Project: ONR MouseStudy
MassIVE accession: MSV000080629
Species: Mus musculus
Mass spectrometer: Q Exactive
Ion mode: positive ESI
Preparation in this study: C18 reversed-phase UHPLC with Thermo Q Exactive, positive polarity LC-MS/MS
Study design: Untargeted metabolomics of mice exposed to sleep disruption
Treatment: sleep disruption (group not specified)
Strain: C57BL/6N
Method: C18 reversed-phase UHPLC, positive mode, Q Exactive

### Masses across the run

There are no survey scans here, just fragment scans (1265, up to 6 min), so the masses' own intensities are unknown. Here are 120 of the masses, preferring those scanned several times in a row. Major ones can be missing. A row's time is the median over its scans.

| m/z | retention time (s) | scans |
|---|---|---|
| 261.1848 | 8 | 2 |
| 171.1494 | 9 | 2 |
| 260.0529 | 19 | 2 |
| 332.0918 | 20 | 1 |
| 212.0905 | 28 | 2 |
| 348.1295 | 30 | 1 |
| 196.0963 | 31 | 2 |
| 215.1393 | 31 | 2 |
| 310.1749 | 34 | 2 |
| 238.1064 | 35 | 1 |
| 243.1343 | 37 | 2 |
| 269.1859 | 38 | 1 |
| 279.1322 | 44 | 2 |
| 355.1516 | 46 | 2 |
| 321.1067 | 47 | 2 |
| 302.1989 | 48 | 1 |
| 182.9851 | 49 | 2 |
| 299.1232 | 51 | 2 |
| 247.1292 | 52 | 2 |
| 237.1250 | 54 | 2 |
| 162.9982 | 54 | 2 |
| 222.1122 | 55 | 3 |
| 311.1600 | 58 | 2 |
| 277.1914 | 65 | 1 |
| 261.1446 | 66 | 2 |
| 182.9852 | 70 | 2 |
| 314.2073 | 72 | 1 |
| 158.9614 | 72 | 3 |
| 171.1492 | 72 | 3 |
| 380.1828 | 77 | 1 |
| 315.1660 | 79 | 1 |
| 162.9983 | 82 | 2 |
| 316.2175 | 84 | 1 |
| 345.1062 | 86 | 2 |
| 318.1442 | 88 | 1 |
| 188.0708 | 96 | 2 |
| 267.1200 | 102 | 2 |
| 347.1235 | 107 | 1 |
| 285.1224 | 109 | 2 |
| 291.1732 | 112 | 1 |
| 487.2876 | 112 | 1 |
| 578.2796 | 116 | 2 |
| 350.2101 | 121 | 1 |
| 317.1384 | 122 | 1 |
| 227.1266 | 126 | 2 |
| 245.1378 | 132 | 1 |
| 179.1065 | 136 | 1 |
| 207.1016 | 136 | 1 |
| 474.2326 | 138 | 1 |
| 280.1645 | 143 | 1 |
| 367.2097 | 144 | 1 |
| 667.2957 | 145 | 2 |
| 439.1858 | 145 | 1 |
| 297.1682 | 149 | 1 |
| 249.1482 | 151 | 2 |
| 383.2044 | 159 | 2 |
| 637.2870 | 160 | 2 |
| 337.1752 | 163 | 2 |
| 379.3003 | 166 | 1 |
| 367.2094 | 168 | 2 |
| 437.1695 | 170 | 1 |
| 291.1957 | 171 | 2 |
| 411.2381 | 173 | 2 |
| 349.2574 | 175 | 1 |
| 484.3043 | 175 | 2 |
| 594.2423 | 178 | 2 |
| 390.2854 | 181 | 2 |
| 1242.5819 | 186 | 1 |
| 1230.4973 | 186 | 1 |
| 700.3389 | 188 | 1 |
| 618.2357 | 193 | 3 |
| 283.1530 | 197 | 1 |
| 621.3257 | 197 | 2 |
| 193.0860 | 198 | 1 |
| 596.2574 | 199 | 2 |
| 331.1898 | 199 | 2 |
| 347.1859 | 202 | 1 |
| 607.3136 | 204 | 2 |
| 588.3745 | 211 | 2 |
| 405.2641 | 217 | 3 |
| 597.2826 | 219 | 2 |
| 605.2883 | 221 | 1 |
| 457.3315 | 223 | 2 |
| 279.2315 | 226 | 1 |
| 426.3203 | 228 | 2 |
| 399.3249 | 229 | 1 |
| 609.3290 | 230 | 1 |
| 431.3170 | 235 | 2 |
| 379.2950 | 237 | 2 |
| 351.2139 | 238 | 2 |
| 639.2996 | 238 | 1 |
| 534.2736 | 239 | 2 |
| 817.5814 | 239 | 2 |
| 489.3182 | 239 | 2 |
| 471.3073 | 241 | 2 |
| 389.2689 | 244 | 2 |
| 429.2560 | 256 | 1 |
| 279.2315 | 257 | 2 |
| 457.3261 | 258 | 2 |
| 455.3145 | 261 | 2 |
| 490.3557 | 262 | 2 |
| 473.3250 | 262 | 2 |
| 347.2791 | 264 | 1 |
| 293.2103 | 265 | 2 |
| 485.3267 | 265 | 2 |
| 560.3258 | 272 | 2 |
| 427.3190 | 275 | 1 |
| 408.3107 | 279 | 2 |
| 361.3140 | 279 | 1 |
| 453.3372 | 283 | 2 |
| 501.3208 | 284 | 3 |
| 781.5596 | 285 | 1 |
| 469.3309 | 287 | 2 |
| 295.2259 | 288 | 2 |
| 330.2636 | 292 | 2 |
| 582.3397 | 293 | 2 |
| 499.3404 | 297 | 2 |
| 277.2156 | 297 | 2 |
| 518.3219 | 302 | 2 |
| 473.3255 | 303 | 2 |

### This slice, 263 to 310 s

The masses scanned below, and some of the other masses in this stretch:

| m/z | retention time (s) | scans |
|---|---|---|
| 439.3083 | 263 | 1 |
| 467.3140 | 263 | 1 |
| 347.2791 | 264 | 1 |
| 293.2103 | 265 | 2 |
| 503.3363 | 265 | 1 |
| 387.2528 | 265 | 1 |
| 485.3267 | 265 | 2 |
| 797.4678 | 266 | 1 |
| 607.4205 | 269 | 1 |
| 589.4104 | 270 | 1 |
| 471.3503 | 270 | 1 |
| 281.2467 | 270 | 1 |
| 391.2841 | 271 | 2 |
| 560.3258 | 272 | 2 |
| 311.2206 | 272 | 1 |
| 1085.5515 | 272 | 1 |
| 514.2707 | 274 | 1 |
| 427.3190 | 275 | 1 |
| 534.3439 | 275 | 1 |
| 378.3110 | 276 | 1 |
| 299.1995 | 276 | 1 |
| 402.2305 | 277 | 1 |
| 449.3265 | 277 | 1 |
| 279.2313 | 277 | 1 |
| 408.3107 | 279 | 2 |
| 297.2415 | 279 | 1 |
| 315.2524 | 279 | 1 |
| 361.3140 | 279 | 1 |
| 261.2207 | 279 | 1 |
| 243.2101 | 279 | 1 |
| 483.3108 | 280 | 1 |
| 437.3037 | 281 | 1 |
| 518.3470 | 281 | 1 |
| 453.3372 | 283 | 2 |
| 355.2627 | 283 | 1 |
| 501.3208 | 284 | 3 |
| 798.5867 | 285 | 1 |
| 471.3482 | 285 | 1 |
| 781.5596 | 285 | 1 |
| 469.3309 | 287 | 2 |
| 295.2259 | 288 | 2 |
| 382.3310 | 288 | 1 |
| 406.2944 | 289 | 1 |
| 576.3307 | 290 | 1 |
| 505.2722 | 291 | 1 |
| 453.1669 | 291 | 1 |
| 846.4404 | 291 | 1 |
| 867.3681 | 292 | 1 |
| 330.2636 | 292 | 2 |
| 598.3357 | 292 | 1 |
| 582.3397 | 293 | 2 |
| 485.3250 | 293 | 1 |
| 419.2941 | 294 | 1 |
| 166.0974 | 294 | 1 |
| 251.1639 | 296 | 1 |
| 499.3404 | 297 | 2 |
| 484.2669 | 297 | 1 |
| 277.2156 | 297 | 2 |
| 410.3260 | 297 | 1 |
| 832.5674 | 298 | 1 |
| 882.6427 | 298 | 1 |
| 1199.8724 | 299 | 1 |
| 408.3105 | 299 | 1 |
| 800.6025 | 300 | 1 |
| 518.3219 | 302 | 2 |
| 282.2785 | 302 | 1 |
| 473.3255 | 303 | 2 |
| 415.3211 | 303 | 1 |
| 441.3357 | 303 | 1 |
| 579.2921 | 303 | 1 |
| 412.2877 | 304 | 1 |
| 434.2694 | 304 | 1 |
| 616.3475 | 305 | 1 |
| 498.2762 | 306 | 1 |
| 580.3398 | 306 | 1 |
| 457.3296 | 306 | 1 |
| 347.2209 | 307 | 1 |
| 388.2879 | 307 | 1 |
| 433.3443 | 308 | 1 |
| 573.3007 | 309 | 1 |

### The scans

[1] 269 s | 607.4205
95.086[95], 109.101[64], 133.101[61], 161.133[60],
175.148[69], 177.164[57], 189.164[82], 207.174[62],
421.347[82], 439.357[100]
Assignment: C35H59O8+; most likely C35H58O8 as [M+H]+. No structure assigned. Class: Prenol lipids.
Structure candidates for C35H58O8 [M+H]+, most likely first:
  CC1(C)CC2C3=CCC4C5(C)CCC(O)C(C)(CO)C5CCC4(C)C3(C)CCC2(C)C(OC2OCC(O)C(O)C2O)C1O 13%
  CC1(C)CC2C3=CCC4C5(C)CCC(O)C(C)(CO)C5CCC4(C)C3(C)CCC2(C)C(O)C1OC1OCC(O)C(O)C1O 5%
  something else 82%
Annotated peaks:
  439.357 C30H47O2+
  207.174 C14H23O+
  189.164 C14H21+
  177.164 C13H21+
  175.148 C13H19+
  161.133 C12H17+
  133.101 C10H13+
  109.101 C8H13+
  95.086 C7H11+

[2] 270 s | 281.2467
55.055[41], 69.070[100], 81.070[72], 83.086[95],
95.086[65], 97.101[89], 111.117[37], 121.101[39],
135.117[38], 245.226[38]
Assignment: Composition C18H33O2+; not identified further. Class: Fatty Acyls.
Annotated peaks:
  245.226 C18H29+ loss of 2 H2O
  135.117 C10H15+
  111.117 C8H15+
  97.101 C7H13+
  95.086 C7H11+
  83.086 C6H11+
  81.070 C6H9+
  69.070 C5H9+
  55.055 C4H7+

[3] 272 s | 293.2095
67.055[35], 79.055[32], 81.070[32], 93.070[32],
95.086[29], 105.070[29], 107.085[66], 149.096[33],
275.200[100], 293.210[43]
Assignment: Composition C18H29O3+; not identified further. Class: Fatty Acyls.
Annotated peaks:
  293.210 precursor
  275.200 C18H27O2+ loss of H2O
  149.096 C10H13O+
  107.085 C8H11+
  105.070 C8H9+
  95.086 C7H11+
  93.070 C7H9+
  81.070 C6H9+
  79.055 C6H7+
  67.055 C5H7+

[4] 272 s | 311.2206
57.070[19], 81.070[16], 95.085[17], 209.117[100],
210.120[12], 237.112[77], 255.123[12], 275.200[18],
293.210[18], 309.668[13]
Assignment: Composition C18H31O4+; not identified further.
Annotated peaks:
  293.210 C18H29O3+ loss of H2O
  275.200 C18H27O2+ loss of 2 H2O
  209.117 C12H17O3+
  95.085 C7H11+
  81.070 C6H9+
  57.070 C4H9+

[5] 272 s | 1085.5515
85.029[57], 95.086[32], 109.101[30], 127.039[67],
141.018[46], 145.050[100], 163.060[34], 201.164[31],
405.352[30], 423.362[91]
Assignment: Composition C54H85O22+; not identified further.
Annotated peaks:
  423.362 C30H47O+
  405.352 C30H45+
  201.164 C15H21+
  163.060 C6H11O5+
  145.050 C6H9O4+
  141.018 C6H5O4+
  127.039 C6H7O3+
  109.101 C8H13+
  95.086 C7H11+
  85.029 C4H5O2+

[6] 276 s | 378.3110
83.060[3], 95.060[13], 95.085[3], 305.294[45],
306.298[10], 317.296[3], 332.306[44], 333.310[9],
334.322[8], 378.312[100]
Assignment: C22H40N3O2+; most likely C22H39N3O2 as [M+H]+. No structure assigned. Class: Carboxylic acids and derivatives.
Structure candidates for C22H39N3O2 [M+H]+, most likely first:
  CCCCCCCCCCCCCCCC1NC(C(=O)O)Cc2[nH]cnc21 (in silico) 19%
  something else 81%
Annotated peaks:
  378.312 precursor
  334.322 C21H40N3+ loss of CO2
  332.306 C21H38N3+ loss of CH2O2
  317.296 C21H37N2+ loss of CH3NO2
  305.294 C20H37N2+ loss of C2H3NO2
  95.085 C7H11+
  95.060 C5H7N2+
  83.060 C4H7N2+

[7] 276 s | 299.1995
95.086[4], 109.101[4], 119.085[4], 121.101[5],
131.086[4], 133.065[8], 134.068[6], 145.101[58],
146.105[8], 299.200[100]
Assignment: Composition C20H27O2+; not identified further.
Annotated peaks:
  299.200 precursor
  145.101 C11H13+
  133.065 C9H9O+
  131.086 C10H11+
  119.085 C9H11+
  109.101 C8H13+
  95.086 C7H11+

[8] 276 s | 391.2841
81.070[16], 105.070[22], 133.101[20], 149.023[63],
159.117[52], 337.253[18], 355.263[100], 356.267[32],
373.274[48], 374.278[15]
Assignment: Composition C24H39O4+; not identified further. Class: Steroids and steroid derivatives.
Annotated peaks:
  373.274 C24H37O3+ loss of H2O
  355.263 C24H35O2+ loss of 2 H2O
  337.253 C24H33O+ loss of 3 H2O
  159.117 C12H15+
  149.023 C8H5O3+
  133.101 C10H13+
  105.070 C8H9+
  81.070 C6H9+

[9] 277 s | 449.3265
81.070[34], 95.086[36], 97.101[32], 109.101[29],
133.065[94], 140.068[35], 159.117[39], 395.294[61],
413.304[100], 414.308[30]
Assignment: Best ion formula, uncertain: C27H45O5+. Class: Steroids and steroid derivatives.
Annotated peaks:
  413.304 C27H41O3+ loss of 2 H2O
  395.294 C27H39O2+ loss of 3 H2O
  159.117 C12H15+
  133.065 C9H9O+
  109.101 C8H13+
  97.101 C7H13+
  95.086 C7H11+
  81.070 C6H9+

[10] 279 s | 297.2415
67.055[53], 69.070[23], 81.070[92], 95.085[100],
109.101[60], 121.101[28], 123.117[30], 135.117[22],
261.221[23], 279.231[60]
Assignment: Composition C18H33O3+; not identified further.
Annotated peaks:
  279.231 C18H31O2+ loss of H2O
  261.221 C18H29O+ loss of 2 H2O
  135.117 C10H15+
  123.117 C9H15+
  109.101 C8H13+
  95.085 C7H11+
  81.070 C6H9+
  69.070 C5H9+
  67.055 C5H7+

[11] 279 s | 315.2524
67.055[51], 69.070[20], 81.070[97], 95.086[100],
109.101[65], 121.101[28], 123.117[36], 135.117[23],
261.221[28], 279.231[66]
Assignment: C18H35O4+; most likely C18H34O4 as [M+H]+. No structure assigned.
Structure candidates for C18H34O4 [M+H]+, most likely first:
  18-hydroxy-(9,10)-epoxy-octadecanoate, O=C(O)CCCCCCCC1OC1CCCCCCCCO 10%
  something else 90%
Annotated peaks:
  279.231 C18H31O2+ loss of 2 H2O
  261.221 C18H29O+ loss of 3 H2O
  135.117 C10H15+
  123.117 C9H15+
  109.101 C8H13+
  95.086 C7H11+
  81.070 C6H9+
  69.070 C5H9+
  67.055 C5H7+

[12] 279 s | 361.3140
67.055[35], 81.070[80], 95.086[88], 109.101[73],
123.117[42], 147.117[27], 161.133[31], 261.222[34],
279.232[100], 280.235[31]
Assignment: By mass alone: 161.133 C12H17+, 147.117 C11H15+, 123.117 C9H15+, 109.101 C8H13+, 95.086 C7H11+, 81.070 C6H9+, 67.055 C5H7+.

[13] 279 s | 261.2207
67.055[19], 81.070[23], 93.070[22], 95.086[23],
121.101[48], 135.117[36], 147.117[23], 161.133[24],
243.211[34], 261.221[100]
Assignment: Composition C18H29O+; not identified further.
Annotated peaks:
  261.221 precursor
  243.211 C18H27+ loss of H2O
  161.133 C12H17+
  147.117 C11H15+
  135.117 C10H15+
  95.086 C7H11+
  93.070 C7H9+
  81.070 C6H9+
  67.055 C5H7+

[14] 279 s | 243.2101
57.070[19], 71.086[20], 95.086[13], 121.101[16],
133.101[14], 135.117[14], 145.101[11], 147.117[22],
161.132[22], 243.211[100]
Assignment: Composition C18H27+; not identified further.
Annotated peaks:
  243.211 precursor
  161.132 C12H17+ loss of C6H10
  147.117 C11H15+ loss of C7H12
  145.101 C11H13+ loss of C7H14
  135.117 C10H15+
  133.101 C10H13+
  95.086 C7H11+
  71.086 C5H11+
  57.070 C4H9+

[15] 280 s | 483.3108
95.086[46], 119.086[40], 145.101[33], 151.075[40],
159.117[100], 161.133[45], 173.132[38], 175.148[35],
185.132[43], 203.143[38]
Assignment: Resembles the [M+H]+ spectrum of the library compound (CC1(C(=O)O)CCC2(C)CCC3(C)C(=C2C1)CC(=O)C1C2(C)CCC(=O)C(C)(C)C2CCC13C, m/z 469.3312); the precursor differs by +O -H2. Formula C30H42O5, [M+H]+. Treat the relationship as a lead only.
Annotated peaks:
  203.143 C14H19O+
  175.148 C13H19+
  173.132 C13H17+
  161.133 C12H17+
  159.117 C12H15+
  151.075 C9H11O2+
  145.101 C11H13+
  119.086 C9H11+
  95.086 C7H11+

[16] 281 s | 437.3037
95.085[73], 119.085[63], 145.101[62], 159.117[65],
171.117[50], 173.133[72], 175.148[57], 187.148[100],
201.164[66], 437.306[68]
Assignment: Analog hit: enoxolone | CC1(C(=O)O)CCC2(C)CCC3(C)C(=CC(=O)C4C5(C)CCC(O)C(C)(C)C5CCC43C)C2C1 | [M+H-H2O]+ | delta -16.0313 | -CH4. That gives C29H41O3+. The link is tentative.
Annotated peaks:
  437.306 precursor
  201.164 C15H21+
  187.148 C14H19+
  175.148 C13H19+
  173.133 C13H17+
  171.117 C13H15+
  159.117 C12H15+
  145.101 C11H13+
  119.085 C9H11+
  95.085 C7H11+

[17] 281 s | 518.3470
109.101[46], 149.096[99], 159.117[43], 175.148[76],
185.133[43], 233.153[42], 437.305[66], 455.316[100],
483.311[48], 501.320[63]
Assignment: Composition C30H48NO6+; not identified further.
Annotated peaks:
  501.320 C30H45O6+ loss of NH3
  483.311 C30H43O5+ loss of H2O + NH3
  455.316 C29H43O4+ loss of CH5NO2
  437.305 C29H41O3+
  233.153 C15H21O2+
  185.133 C14H17+
  175.148 C13H19+
  159.117 C12H15+
  149.096 C10H13O+
  109.101 C8H13+

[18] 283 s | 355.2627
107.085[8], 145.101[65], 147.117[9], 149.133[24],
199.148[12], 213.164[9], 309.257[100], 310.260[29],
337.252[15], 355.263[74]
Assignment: Composition C24H35O2+; not identified further. Class: Steroids and steroid derivatives.
Annotated peaks:
  355.263 precursor
  337.252 C24H33O+ loss of H2O
  309.257 C23H33+ loss of CH2O2
  213.164 C16H21+
  199.148 C15H19+
  149.133 C11H17+
  147.117 C11H15+
  145.101 C11H13+
  107.085 C8H11+

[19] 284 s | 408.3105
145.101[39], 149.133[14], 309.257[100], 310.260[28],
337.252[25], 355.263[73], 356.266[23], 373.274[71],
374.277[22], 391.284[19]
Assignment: C24H38O4, [M+NH4]+: 12-Ketolithocholic acid or an isomer (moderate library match). CC(CCC(=O)O)C1CCC2C3CCC4CC(O)CCC4(C)C3CC(=O)C12C. Compound class: Lipids and lipid-like molecules > Steroids and steroid derivatives.
Annotated peaks:
  391.284 C24H39O4+ loss of NH3
  373.274 C24H37O3+ loss of H2O + NH3
  355.263 C24H35O2+ loss of 2 H2O + NH3
  337.252 C24H33O+
  309.257 C23H33+
  149.133 C11H17+
  145.101 C11H13+

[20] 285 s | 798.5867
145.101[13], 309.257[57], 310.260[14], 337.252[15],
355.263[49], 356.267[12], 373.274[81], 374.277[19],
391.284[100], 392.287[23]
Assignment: Likely 12-Ketolithocholic acid, CC(CCC(=O)O)C1CCC2C3CCC4CC(O)CCC4(C)C3CC(=O)C12C or a close isomer (C24H38O4, [2M+NH4]+). Class: Steroids and steroid derivatives. Another ion of the same compound would help confirm this.
Annotated peaks:
  391.284 C24H39O4+
  373.274 C24H37O3+
  355.263 C24H35O2+
  337.252 C24H33O+
  309.257 C23H33+
  145.101 C11H13+

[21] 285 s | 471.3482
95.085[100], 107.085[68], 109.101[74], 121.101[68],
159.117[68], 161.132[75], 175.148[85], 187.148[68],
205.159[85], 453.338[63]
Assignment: C30H47O4+; most likely C30H46O4 as [M+H]+. No structure assigned. Class: Prenol lipids.
Structure candidates for C30H46O4 [M+H]+, most likely first:
  C=C(C)C1CCC2(C(=O)O)CCC3(C)C(CCC4C5(C)CCC(=O)C(C)(C)C5C(O)CC43C)C12 10%
  Gypsogenin, CC1(C)CCC2(C(=O)O)CCC3(C)C(=CCC4C5(C)CCC(O)C(C)(C=O)C5CCC43C)C2C1 7%
  something else 83%
Annotated peaks:
  453.338 C30H45O3+ loss of H2O
  205.159 C14H21O+
  187.148 C14H19+
  175.148 C13H19+
  161.132 C12H17+
  159.117 C12H15+
  109.101 C8H13+
  107.085 C8H11+
  95.085 C7H11+

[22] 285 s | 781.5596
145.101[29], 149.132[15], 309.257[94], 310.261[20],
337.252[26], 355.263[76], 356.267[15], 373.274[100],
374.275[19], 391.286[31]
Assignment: Elutes with scan 20, and together they fit one molecule, C24H38O4, as [2M+NH4]+ there and [2M+H]+ here. That would make the ion C48H77O8+.
Annotated peaks:
  391.286 C24H39O4+
  373.274 C24H37O3+
  355.263 C24H35O2+
  337.252 C24H33O+
  309.257 C23H33+
  149.132 C11H17+
  145.101 C11H13+

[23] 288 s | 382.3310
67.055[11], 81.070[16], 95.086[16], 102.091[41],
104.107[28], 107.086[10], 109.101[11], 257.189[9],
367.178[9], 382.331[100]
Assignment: Composition C23H44NO3+; not identified further. Class: Fatty Acyls.
Annotated peaks:
  382.331 precursor
  109.101 C8H13+
  107.086 C8H11+
  104.107 C5H14NO+
  102.091 C5H12NO+
  95.086 C7H11+
  81.070 C6H9+
  67.055 C5H7+

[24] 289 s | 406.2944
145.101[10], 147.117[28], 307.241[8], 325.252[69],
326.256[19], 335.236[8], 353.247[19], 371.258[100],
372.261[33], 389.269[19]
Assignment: C24H40NO4+; most likely C24H36O4 as [M+NH4]+. No structure assigned. Class: Steroids and steroid derivatives.
Structure candidates for C24H36O4 [M+NH4]+, most likely first:
  3,12-Diketocholanic acid, CC(CCC(=O)O)C1CCC2C3CCC4CC(=O)CCC4(C)C3CC(=O)C12C 45%
  3,7-Diketocholanic acid, CC(CCC(=O)O)C1CCC2C3C(=O)CC4CC(=O)CCC4(C)C3CCC12C 7%
  something else 48%
Annotated peaks:
  389.269 C24H37O4+ loss of NH3
  371.258 C24H35O3+ loss of H2O + NH3
  353.247 C24H33O2+ loss of 2 H2O + NH3
  335.236 C24H31O+
  325.252 C23H33O+
  307.241 C23H31+
  147.117 C11H15+
  145.101 C11H13+

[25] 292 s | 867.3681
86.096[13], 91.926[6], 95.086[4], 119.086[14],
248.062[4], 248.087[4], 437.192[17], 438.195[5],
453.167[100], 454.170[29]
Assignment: By mass alone: 119.086 C9H11+, 86.096 C5H12N+.

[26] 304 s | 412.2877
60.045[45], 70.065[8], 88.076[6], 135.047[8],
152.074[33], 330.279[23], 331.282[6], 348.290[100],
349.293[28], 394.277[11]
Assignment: C23H42NO3S+; most likely C23H41NO3S as [M+H]+. No structure assigned.
Structure candidates for C23H41NO3S [M+H]+, most likely first:
  CCC=CCC=CCC=CCCCCCCCC(=O)NC(CO)CCS(C)=O (in silico) 14%
  something else 86%
Annotated peaks:
  394.277 C23H40NO2S+ loss of H2O
  348.290 C22H38NO2+ loss of CH4OS
  330.279 C22H36NO+
  152.074 C5H14NO2S+
  135.047 C5H11O2S+
  88.076 C4H10NO+
  70.065 C4H8N+
  60.045 C2H6NO+

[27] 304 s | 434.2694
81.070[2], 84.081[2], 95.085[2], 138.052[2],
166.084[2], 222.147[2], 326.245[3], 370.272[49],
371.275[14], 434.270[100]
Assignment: Elutes with scan 26, and the two masses fit one molecule, C23H41NO3S, as [M+H]+ there and [M+Na]+ here. The ion is then C23H41NNaO3S+.
Annotated peaks:
  434.270 precursor
  370.272 C22H37NNaO2+ loss of CH4OS
  166.084 C7H13NNaO2+
  95.085 C7H11+
  81.070 C6H9+

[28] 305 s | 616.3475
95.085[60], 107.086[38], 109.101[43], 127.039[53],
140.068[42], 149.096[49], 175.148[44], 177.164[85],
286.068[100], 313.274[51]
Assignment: C27H55NO12P+; most likely C27H54NO12P as [M+H]+. No structure assigned. A better scan would help confirm this.
Structure candidates for C27H54NO12P [M+H]+, most likely first:
  CCCCCCCCCCCCCCCC(=O)OCC(O)COC1OC(COP(=O)(O)OCCN)C(O)C(O)C1O (in silico) 12%
  something else 88%
Annotated peaks:
  313.274 C19H37O3+
  286.068 C8H17NO8P+
  177.164 C13H21+
  175.148 C13H19+
  149.096 C10H13O+
  127.039 C6H7O3+
  109.101 C8H13+
  107.086 C8H11+
  95.085 C7H11+

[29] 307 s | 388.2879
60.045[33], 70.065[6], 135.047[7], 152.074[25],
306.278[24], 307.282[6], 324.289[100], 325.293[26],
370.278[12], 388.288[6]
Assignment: Precursor ion composition C21H42NO3S+; no structure assigned.
Annotated peaks:
  388.288 precursor
  370.278 C21H40NO2S+ loss of H2O
  324.289 C20H38NO2+ loss of CH4OS
  306.278 C20H36NO+
  152.074 C5H14NO2S+
  135.047 C5H11O2S+
  70.065 C4H8N+
  60.045 C2H6NO+

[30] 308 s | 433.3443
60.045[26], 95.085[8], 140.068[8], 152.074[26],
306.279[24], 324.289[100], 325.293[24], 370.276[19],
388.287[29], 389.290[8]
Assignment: Best ion formula, uncertain: C29H46NaO+. Another ion of the same compound would help confirm this. Much of the strong signal is not assigned to this ion.

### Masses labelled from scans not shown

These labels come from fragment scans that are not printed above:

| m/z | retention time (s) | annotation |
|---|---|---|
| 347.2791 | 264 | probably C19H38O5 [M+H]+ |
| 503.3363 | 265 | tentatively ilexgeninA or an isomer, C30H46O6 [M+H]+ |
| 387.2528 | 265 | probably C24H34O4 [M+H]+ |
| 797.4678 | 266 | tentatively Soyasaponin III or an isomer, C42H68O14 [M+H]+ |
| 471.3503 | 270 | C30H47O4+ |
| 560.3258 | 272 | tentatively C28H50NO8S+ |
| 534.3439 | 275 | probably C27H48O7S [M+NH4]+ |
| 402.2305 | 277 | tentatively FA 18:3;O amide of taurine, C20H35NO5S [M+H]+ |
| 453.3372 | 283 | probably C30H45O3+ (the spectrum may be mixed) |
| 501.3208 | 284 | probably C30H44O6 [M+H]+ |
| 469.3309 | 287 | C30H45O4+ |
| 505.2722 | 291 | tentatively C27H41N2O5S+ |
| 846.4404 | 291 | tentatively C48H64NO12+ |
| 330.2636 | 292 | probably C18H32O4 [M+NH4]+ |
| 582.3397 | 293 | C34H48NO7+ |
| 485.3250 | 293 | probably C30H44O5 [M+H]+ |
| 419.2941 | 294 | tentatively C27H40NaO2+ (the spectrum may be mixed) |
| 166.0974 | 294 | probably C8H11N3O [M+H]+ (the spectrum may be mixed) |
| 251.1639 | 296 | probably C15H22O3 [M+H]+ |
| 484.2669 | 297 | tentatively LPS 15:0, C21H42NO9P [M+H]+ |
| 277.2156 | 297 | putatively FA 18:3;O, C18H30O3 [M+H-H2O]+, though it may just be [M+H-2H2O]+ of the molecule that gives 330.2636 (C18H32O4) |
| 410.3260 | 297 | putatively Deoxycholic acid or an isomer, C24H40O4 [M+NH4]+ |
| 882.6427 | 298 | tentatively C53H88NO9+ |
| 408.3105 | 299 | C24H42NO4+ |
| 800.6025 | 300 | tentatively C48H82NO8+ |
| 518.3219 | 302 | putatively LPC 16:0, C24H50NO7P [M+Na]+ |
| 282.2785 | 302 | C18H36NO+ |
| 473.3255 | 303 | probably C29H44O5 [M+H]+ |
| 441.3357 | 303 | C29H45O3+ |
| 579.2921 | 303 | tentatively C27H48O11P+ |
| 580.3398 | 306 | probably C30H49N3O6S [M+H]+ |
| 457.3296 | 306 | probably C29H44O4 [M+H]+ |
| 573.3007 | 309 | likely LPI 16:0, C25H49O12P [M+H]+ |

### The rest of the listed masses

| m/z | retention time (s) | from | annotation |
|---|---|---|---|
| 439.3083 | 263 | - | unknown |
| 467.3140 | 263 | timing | probably [M+H-2H2O]+ of the molecule that gives 503.3363 (tentatively ilexgeninA or an isomer) |
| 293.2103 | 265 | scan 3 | C18H29O3+ |
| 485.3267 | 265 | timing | probably [M+H-H2O]+ of the molecule that gives 503.3363 (tentatively ilexgeninA or an isomer) |
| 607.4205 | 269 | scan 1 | probably C35H58O8 [M+H]+ |
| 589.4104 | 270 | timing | probably [M+H-H2O]+ of the molecule that gives 607.4205 (C35H58O8) |
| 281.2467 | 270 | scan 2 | C18H33O2+ |
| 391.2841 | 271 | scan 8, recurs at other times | C24H39O4+ (perhaps background, or a peak's tail) |
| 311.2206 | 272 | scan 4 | C18H31O4+ |
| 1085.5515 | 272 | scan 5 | C54H85O22+ |
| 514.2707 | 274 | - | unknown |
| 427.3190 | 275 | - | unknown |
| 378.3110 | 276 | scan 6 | probably C22H39N3O2 [M+H]+ |
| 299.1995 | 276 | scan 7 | C20H27O2+ |
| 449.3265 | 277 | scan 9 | tentatively C27H45O5+ |
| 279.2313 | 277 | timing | probably [M+H-2H2O]+ of the molecule that gives 315.2524 (C18H34O4) |
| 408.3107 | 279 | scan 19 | tentatively 12-Ketolithocholic acid or an isomer, C24H38O4 [M+NH4]+ |
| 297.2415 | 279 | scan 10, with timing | probably [M+H-H2O]+ of the molecule that gives 315.2524 (C18H34O4) |
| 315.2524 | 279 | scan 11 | probably C18H34O4 [M+H]+ |
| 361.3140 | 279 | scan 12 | unknown |
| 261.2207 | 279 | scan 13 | C18H29O+ |
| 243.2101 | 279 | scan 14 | C18H27+ |
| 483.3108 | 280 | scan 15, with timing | probably [M+H-H2O]+ of the molecule that gives 501.3208 (C30H44O6) |
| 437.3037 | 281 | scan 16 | C29H41O3+ |
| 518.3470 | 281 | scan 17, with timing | probably [M+NH4]+ of the molecule that gives 501.3208 (C30H44O6) |
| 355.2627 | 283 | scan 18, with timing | probably [M+H-2H2O]+ of the molecule that gives 798.5867 (likely 12-Ketolithocholic acid or an isomer) |
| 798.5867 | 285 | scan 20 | likely 12-Ketolithocholic acid or an isomer, C24H38O4 [2M+NH4]+ |
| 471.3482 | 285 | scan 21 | probably C30H46O4 [M+H]+ |
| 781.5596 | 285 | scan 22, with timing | probably [2M+H]+ of the molecule that gives 798.5867 (likely 12-Ketolithocholic acid or an isomer) |
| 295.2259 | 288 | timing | probably [M+H-H2O]+ of the molecule that gives 330.2636 (C18H32O4) |
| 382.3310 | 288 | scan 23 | C23H44NO3+ |
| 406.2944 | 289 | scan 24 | probably C24H36O4 [M+NH4]+ |
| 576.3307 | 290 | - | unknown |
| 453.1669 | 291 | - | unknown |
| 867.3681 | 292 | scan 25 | unknown |
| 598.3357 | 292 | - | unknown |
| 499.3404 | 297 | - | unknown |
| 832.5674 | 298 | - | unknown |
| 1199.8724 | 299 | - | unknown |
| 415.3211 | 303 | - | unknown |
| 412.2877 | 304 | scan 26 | probably C23H41NO3S [M+H]+ |
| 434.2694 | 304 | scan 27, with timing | probably [M+Na]+ of the molecule that gives 412.2877 (C23H41NO3S) |
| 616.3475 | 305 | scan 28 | probably C27H54NO12P [M+H]+ |
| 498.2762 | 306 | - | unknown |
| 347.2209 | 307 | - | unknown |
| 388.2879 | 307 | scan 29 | C21H42NO3S+ |
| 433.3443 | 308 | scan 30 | tentatively C29H46NaO+ (the spectrum may be mixed) |

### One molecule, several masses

- At 265 s, 3 masses probably come from one molecule, tentatively ilexgeninA or an isomer (C30H46O6): 503.3363 [M+H]+, 485.3267 [M+H-H2O]+ and 467.3140 [M+H-2H2O]+.
- At 269 s, 2 masses probably come from one molecule, C35H58O8: 607.4205 [M+H]+ and 589.4104 [M+H-H2O]+.
- At 279 s, 3 masses probably come from one molecule, C18H34O4: 315.2524 [M+H]+, 297.2415 [M+H-H2O]+ and 279.2313 [M+H-2H2O]+.
- At 284 s, 3 masses probably come from one molecule, C30H44O6: 501.3208 [M+H]+, 518.3470 [M+NH4]+ and 483.3108 [M+H-H2O]+.
- At 285 s, 3 masses probably come from one molecule, likely 12-Ketolithocholic acid or an isomer (C24H38O4): 798.5867 [2M+NH4]+, 355.2627 [M+H-2H2O]+ and 781.5596 [2M+H]+.
- At 292 s, 2 masses probably come from one molecule, C18H32O4: 330.2636 [M+NH4]+ and 295.2259 [M+H-H2O]+.
- At 304 s, 2 masses probably come from one molecule, C23H41NO3S: 412.2877 [M+H]+ and 434.2694 [M+Na]+.